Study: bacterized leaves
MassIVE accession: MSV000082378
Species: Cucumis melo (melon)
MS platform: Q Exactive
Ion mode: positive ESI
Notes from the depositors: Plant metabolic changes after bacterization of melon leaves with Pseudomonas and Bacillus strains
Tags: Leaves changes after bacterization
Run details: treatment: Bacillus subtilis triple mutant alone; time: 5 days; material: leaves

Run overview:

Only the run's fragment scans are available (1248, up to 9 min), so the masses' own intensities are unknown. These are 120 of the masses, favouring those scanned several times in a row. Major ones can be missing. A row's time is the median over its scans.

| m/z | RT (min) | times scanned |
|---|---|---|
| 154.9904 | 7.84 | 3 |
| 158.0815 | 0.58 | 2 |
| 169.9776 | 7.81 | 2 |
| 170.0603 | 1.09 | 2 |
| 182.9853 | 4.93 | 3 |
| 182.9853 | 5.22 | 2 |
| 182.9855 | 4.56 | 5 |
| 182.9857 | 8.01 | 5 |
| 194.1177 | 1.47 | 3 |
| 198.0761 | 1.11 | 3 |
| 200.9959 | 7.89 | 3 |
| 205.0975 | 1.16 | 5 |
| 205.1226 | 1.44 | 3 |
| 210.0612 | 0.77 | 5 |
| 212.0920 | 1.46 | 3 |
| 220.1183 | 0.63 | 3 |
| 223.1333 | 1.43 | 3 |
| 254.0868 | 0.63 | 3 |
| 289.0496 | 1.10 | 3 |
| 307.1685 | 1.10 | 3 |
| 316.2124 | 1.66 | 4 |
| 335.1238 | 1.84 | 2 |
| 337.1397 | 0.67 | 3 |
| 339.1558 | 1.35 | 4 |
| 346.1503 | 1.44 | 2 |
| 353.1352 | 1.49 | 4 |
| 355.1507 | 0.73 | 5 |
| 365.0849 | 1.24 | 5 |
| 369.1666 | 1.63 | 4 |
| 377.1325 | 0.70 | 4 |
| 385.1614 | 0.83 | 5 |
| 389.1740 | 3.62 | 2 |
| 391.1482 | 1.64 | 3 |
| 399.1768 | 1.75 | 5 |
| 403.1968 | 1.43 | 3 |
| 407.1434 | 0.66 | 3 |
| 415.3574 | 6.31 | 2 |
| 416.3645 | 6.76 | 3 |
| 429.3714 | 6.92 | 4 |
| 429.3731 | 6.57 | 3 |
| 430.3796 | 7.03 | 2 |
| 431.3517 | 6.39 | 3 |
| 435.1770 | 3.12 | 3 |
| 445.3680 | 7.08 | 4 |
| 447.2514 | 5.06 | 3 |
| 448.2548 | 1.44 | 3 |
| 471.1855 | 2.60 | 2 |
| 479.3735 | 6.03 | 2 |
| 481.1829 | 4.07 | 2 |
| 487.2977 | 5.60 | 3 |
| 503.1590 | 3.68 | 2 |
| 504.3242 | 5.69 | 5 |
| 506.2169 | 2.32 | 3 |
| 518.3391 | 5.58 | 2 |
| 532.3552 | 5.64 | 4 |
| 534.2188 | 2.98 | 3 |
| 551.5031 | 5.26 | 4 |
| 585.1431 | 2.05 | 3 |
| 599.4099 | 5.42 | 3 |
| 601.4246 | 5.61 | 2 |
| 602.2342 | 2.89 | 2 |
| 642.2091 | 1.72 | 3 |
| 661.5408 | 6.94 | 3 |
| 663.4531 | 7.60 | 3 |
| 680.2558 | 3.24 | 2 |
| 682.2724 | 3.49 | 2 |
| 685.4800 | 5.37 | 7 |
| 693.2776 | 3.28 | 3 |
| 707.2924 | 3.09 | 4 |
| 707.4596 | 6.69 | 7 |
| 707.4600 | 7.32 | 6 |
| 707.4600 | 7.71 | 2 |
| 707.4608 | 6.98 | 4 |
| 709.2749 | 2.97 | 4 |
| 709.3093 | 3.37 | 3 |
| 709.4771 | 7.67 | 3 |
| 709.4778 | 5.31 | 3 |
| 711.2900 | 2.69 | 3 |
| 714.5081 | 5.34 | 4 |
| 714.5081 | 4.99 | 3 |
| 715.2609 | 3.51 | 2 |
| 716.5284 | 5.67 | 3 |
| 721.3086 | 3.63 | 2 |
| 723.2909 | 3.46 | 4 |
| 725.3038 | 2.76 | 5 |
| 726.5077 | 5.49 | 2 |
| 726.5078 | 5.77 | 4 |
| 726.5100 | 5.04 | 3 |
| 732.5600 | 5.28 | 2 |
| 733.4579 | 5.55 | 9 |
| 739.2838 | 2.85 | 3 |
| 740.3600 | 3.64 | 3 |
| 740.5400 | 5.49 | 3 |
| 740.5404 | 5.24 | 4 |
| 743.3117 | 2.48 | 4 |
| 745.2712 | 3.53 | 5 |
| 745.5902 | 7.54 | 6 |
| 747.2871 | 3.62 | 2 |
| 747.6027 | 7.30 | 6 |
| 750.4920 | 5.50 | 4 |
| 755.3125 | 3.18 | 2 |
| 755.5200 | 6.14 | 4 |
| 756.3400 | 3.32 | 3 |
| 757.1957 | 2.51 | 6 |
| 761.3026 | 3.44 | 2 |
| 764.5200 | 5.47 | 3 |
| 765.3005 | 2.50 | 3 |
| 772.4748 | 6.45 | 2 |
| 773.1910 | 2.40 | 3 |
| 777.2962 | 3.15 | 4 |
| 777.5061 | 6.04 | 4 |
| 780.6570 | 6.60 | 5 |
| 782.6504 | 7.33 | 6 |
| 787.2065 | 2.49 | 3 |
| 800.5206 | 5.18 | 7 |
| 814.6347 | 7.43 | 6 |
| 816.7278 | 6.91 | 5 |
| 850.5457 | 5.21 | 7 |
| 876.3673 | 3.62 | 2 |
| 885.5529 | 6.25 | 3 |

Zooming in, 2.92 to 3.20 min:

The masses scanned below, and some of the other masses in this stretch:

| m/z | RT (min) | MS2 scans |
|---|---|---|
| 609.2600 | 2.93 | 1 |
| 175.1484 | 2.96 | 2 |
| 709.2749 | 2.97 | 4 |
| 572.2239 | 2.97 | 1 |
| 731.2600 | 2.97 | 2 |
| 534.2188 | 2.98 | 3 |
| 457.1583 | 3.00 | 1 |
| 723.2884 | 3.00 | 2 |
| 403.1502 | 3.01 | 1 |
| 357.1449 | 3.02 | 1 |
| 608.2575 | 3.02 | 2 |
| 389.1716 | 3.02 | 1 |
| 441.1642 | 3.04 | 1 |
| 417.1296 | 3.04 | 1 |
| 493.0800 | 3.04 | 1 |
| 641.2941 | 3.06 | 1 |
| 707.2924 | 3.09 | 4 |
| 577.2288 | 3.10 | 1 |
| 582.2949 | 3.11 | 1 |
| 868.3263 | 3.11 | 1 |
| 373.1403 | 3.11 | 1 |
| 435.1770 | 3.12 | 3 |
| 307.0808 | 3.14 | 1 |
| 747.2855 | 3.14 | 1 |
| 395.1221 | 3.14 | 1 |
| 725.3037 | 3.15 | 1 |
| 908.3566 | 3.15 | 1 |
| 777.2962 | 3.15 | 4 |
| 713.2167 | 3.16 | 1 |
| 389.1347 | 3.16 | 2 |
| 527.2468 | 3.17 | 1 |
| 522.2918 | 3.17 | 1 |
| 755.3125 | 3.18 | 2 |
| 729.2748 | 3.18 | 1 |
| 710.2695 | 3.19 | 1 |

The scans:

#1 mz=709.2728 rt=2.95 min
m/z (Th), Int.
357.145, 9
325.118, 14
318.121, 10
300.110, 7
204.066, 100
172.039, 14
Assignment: Tentative composition C35H41N4O12+. Estimated probability 0.58.
Fragment ions:
- 357.145 C19H21N2O5+
- 325.118 C18H17N2O4+
- 204.066 C11H10NO3+
- 172.039 C10H6NO2+
Structure candidates for C35H40N4O12 [M+H]+, most likely first:
- COC(=O)C1C(=O)c2c([nH]c(Cc3[nH]c(C=O)c(C)c3CCO)c2C)C1c1[nH]c(CC2NC(=O)C(C(O)CO)=C2C(=O)O)c(C)c1CCC(=O)O (in silico): 12%
- other: 88%

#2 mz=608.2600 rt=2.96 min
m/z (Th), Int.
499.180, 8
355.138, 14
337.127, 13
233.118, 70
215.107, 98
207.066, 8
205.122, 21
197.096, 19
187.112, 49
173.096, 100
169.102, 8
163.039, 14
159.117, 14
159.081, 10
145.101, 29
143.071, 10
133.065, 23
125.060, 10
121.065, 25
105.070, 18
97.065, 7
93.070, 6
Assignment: Fragments with one fitting formula: 169.102 C13H13+, 159.117 C12H15+, 145.101 C11H13+, 143.071 C7H11O3+, 125.060 C7H9O2+, 121.065 C8H9O+, 105.070 C8H9+, 97.065 C6H9O+, 93.070 C7H9+.

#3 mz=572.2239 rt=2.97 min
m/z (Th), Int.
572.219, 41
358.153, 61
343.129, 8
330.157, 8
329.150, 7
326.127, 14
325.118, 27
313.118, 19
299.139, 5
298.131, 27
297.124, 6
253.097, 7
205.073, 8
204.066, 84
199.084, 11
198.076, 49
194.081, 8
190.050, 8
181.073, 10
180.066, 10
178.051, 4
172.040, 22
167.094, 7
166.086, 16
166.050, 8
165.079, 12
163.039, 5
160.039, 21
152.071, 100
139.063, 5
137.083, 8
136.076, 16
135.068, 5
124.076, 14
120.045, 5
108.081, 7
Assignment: Ranked ion formulas (unconfirmed): C28H34N3O10+ 0.12. Fragments with one fitting formula: 152.071 C8H10NO2+, 136.076 C8H10NO+, 124.076 C7H10NO+, 108.081 C7H10N+. Possible markers: 136.076 (tyrosine immonium).

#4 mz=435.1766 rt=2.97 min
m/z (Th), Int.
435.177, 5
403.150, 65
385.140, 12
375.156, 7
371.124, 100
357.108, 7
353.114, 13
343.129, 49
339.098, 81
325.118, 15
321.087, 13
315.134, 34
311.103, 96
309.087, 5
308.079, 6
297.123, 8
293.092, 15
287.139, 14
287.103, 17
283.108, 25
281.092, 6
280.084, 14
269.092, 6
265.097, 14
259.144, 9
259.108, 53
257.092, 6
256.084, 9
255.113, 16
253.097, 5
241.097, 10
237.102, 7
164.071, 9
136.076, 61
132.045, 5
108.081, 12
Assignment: Likely formula C21H26N2O8 ([M+H]+, ion C21H27N2O8+). Estimated probability 0.81.
Fragment ions:
- 435.177 C21H27N2O8+ precursor
- 403.150 C20H23N2O7+ loss of CH4O
- 385.140 C20H21N2O6+
- 375.156 C19H23N2O6+ loss of C2H4O2
- 371.124 C19H19N2O6+
- 357.108 C18H17N2O6+
- 353.114 C19H17N2O5+
- 343.129 C18H19N2O5+ loss of C3H8O3
- 339.098 C18H15N2O5+
- 325.118 C18H17N2O4+
- 321.087 C18H13N2O4+
- 315.134 C17H19N2O4+
- 297.123 C17H17N2O3+
- 287.139 C16H19N2O3+
- 287.103 C15H15N2O4+
- 283.108 C16H15N2O3+
- 269.092 C15H13N2O3+
- 259.144 C15H19N2O2+
- 259.108 C14H15N2O3+
- 257.092 C14H13N2O3+
- 255.113 C15H15N2O2+
- 253.097 C15H13N2O2+
- 241.097 C14H13N2O2+
- 237.102 C15H13N2O+
- 164.071 C9H10NO2+
- 136.076 C8H10NO+
- 132.045 C8H6NO+
- 108.081 C7H10N+

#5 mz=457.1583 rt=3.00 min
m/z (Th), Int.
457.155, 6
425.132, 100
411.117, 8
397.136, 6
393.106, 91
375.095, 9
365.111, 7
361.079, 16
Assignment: Tentative composition C21H26N2NaO8+. This ion alone may not settle the call. Estimated probability 0.79.
Fragment ions:
- 457.155 C21H26N2NaO8+ precursor
- 425.132 C20H22N2NaO7+ loss of CH4O
- 411.117 C19H20N2NaO7+ loss of C2H6O
- 397.136 C19H22N2NaO6+ loss of C2H4O2
- 365.111 C18H18N2NaO5+ loss of C3H8O3

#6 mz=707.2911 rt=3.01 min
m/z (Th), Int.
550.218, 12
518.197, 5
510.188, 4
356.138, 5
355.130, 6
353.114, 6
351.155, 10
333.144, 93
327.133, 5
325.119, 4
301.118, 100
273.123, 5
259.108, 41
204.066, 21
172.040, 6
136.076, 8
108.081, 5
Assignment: Tentative composition C36H43N4O11+. A better scan would help confirm this. Estimated probability 0.58.
Fragment ions:
- 550.218 C29H32N3O8+
- 518.197 C33H28NO5+
- 510.188 C26H28N3O8+
- 356.138 C22H18N3O2+
- 355.130 C19H19N2O5+
- 353.114 C19H17N2O5+
- 351.155 C17H23N2O6+
- 333.144 C17H21N2O5+
- 327.133 C18H19N2O4+
- 325.119 C18H17N2O4+
- 301.118 C16H17N2O4+
- 273.123 C15H17N2O3+
- 259.108 C14H15N2O3+
- 204.066 C11H10NO3+
- 172.040 C10H6NO2+
- 136.076 C8H10NO+
- 108.081 C7H10N+

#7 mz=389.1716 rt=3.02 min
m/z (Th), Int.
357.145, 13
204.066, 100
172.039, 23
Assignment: Likely formula C20H24N2O6 ([M+H]+, ion C20H25N2O6+). Estimated probability 0.74.
Fragment ions:
- 357.145 C19H21N2O5+ loss of CH4O
- 204.066 C11H10NO3+
- 172.039 C10H6NO2+

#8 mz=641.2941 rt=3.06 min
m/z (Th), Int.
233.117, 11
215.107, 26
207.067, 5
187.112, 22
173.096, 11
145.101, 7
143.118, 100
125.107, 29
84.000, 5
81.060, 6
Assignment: Fragments with one fitting formula: 145.101 C11H13+, 143.118 C7H15N2O+, 125.107 C7H13N2+.

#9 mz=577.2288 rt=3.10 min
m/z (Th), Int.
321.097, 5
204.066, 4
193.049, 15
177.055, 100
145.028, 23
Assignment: Tentative composition C29H37O12+. Estimated probability 0.87.
Fragment ions:
- 321.097 C16H17O7+
- 193.049 C10H9O4+
- 177.055 C10H9O3+
- 145.028 C9H5O2+

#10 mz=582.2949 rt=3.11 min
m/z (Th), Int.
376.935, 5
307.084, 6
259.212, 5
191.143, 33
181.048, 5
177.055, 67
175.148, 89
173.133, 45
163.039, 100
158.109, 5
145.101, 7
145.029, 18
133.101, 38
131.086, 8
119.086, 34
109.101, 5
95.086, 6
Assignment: Tentative composition C29H44NO11+. Estimated probability 0.58.
Fragment ions:
- 191.143 C13H19O+
- 177.055 C10H9O3+
- 175.148 C13H19+
- 173.133 C13H17+
- 163.039 C9H7O3+
- 145.101 C11H13+
- 145.029 C9H5O2+
- 133.101 C10H13+
- 131.086 C10H11+
- 119.086 C9H11+
- 109.101 C8H13+
- 95.086 C7H11+

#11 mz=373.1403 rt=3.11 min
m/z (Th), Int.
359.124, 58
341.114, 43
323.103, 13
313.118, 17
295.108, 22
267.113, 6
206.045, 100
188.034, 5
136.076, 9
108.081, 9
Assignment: Likely formula C19H20N2O6 ([M+H]+, ion C19H21N2O6+). Estimated probability 0.86.
Fragment ions:
- 359.124 C18H19N2O6+ loss of CH2
- 341.114 C18H17N2O5+ loss of CH4O
- 323.103 C18H15N2O4+
- 313.118 C17H17N2O4+ loss of C2H4O2
- 295.108 C17H15N2O3+ loss of C2H6O3
- 267.113 C16H15N2O2+
- 206.045 C10H8NO4+
- 188.034 C10H6NO3+
- 136.076 C8H10NO+
- 108.081 C7H10N+

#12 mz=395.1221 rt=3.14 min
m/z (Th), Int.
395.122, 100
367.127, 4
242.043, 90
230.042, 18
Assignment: Appears at about the same time as scan 11, and the two masses fit one molecule, C19H20N2O6, as [M+H]+ there and [M+Na]+ here. So this ion is probably C19H20N2NaO6+.
Fragment ions:
- 395.122 C19H20N2NaO6+ precursor
- 367.127 C18H20N2NaO5+ loss of CO
- 242.043 C11H9NNaO4+
- 230.042 C10H9NNaO4+

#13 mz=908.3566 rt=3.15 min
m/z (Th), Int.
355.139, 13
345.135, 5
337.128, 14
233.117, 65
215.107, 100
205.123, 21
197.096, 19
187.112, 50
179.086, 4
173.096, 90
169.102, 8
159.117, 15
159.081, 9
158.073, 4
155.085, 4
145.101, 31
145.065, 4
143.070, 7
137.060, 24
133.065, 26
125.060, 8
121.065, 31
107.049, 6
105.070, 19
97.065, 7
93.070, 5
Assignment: Fragments with one fitting formula: 169.102 C13H13+, 159.117 C12H15+, 145.101 C11H13+, 143.070 C7H11O3+, 125.060 C7H9O2+, 121.065 C8H9O+, 107.049 C7H7O+, 105.070 C8H9+, 97.065 C6H9O+, 93.070 C7H9+.

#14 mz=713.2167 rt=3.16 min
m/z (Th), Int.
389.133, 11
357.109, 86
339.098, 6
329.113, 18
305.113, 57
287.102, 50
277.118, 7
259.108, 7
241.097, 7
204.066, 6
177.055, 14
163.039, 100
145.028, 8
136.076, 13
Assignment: Ranked ion formulas (unconfirmed): C27H42N2O18P+ 0.09. Fragments with one fitting formula: 136.076 C8H10NO+.

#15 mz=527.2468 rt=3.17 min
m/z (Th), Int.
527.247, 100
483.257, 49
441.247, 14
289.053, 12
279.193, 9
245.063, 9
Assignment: Likely formula C24H40O11 ([M+Na]+, ion C24H40NaO11+). Estimated probability 0.76.
Fragment ions:
- 527.247 C24H40NaO11+ precursor
- 483.257 C23H40NaO9+ loss of CO2
- 441.247 C21H38NaO8+ loss of C3H2O3
- 289.053 C9H14NaO9+
- 279.193 C15H28NaO3+
- 245.063 C8H14NaO7+

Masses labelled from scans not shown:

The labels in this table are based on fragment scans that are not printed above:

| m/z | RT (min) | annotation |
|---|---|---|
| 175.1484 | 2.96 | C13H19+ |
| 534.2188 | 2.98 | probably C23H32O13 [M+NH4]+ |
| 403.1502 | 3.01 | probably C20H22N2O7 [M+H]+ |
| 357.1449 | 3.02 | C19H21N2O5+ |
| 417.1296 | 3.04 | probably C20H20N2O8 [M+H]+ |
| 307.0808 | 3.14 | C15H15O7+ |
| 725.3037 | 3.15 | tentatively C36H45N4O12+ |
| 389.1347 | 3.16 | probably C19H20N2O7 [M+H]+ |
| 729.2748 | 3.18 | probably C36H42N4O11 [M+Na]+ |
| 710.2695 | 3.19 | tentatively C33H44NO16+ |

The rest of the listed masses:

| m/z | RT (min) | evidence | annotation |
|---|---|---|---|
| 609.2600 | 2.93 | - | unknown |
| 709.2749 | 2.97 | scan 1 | tentatively C35H41N4O12+ |
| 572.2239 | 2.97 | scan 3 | unknown |
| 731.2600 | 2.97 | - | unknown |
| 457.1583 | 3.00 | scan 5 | tentatively C21H26N2NaO8+ |
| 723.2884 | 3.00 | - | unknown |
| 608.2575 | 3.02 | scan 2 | unknown |
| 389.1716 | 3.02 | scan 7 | probably C20H24N2O6 [M+H]+ |
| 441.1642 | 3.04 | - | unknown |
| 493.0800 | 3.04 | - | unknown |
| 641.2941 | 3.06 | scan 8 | unknown |
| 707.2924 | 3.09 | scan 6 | tentatively C36H43N4O11+ |
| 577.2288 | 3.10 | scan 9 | tentatively C29H37O12+ |
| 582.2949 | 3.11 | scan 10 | tentatively C29H44NO11+ |
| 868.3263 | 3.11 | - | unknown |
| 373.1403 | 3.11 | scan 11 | probably C19H20N2O6 [M+H]+ |
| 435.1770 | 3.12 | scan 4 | probably C21H26N2O8 [M+H]+ |
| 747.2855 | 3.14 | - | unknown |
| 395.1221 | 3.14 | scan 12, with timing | probably [M+Na]+ of the molecule that gives 373.1403 (C19H20N2O6) |
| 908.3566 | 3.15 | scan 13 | unknown |
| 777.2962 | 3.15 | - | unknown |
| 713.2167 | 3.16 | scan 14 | unknown |
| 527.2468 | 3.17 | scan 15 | probably C24H40O11 [M+Na]+ |
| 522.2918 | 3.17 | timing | probably [M+NH4]+ of the molecule that gives 527.2468 (C24H40O11) |
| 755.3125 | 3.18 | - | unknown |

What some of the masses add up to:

- At 3.11 min, 2 masses probably come from one molecule, C19H20N2O6: 373.1403 [M+H]+ and 395.1221 [M+Na]+.
- At 3.17 min, 2 masses probably come from one molecule, C24H40O11: 527.2468 [M+Na]+ and 522.2918 [M+NH4]+.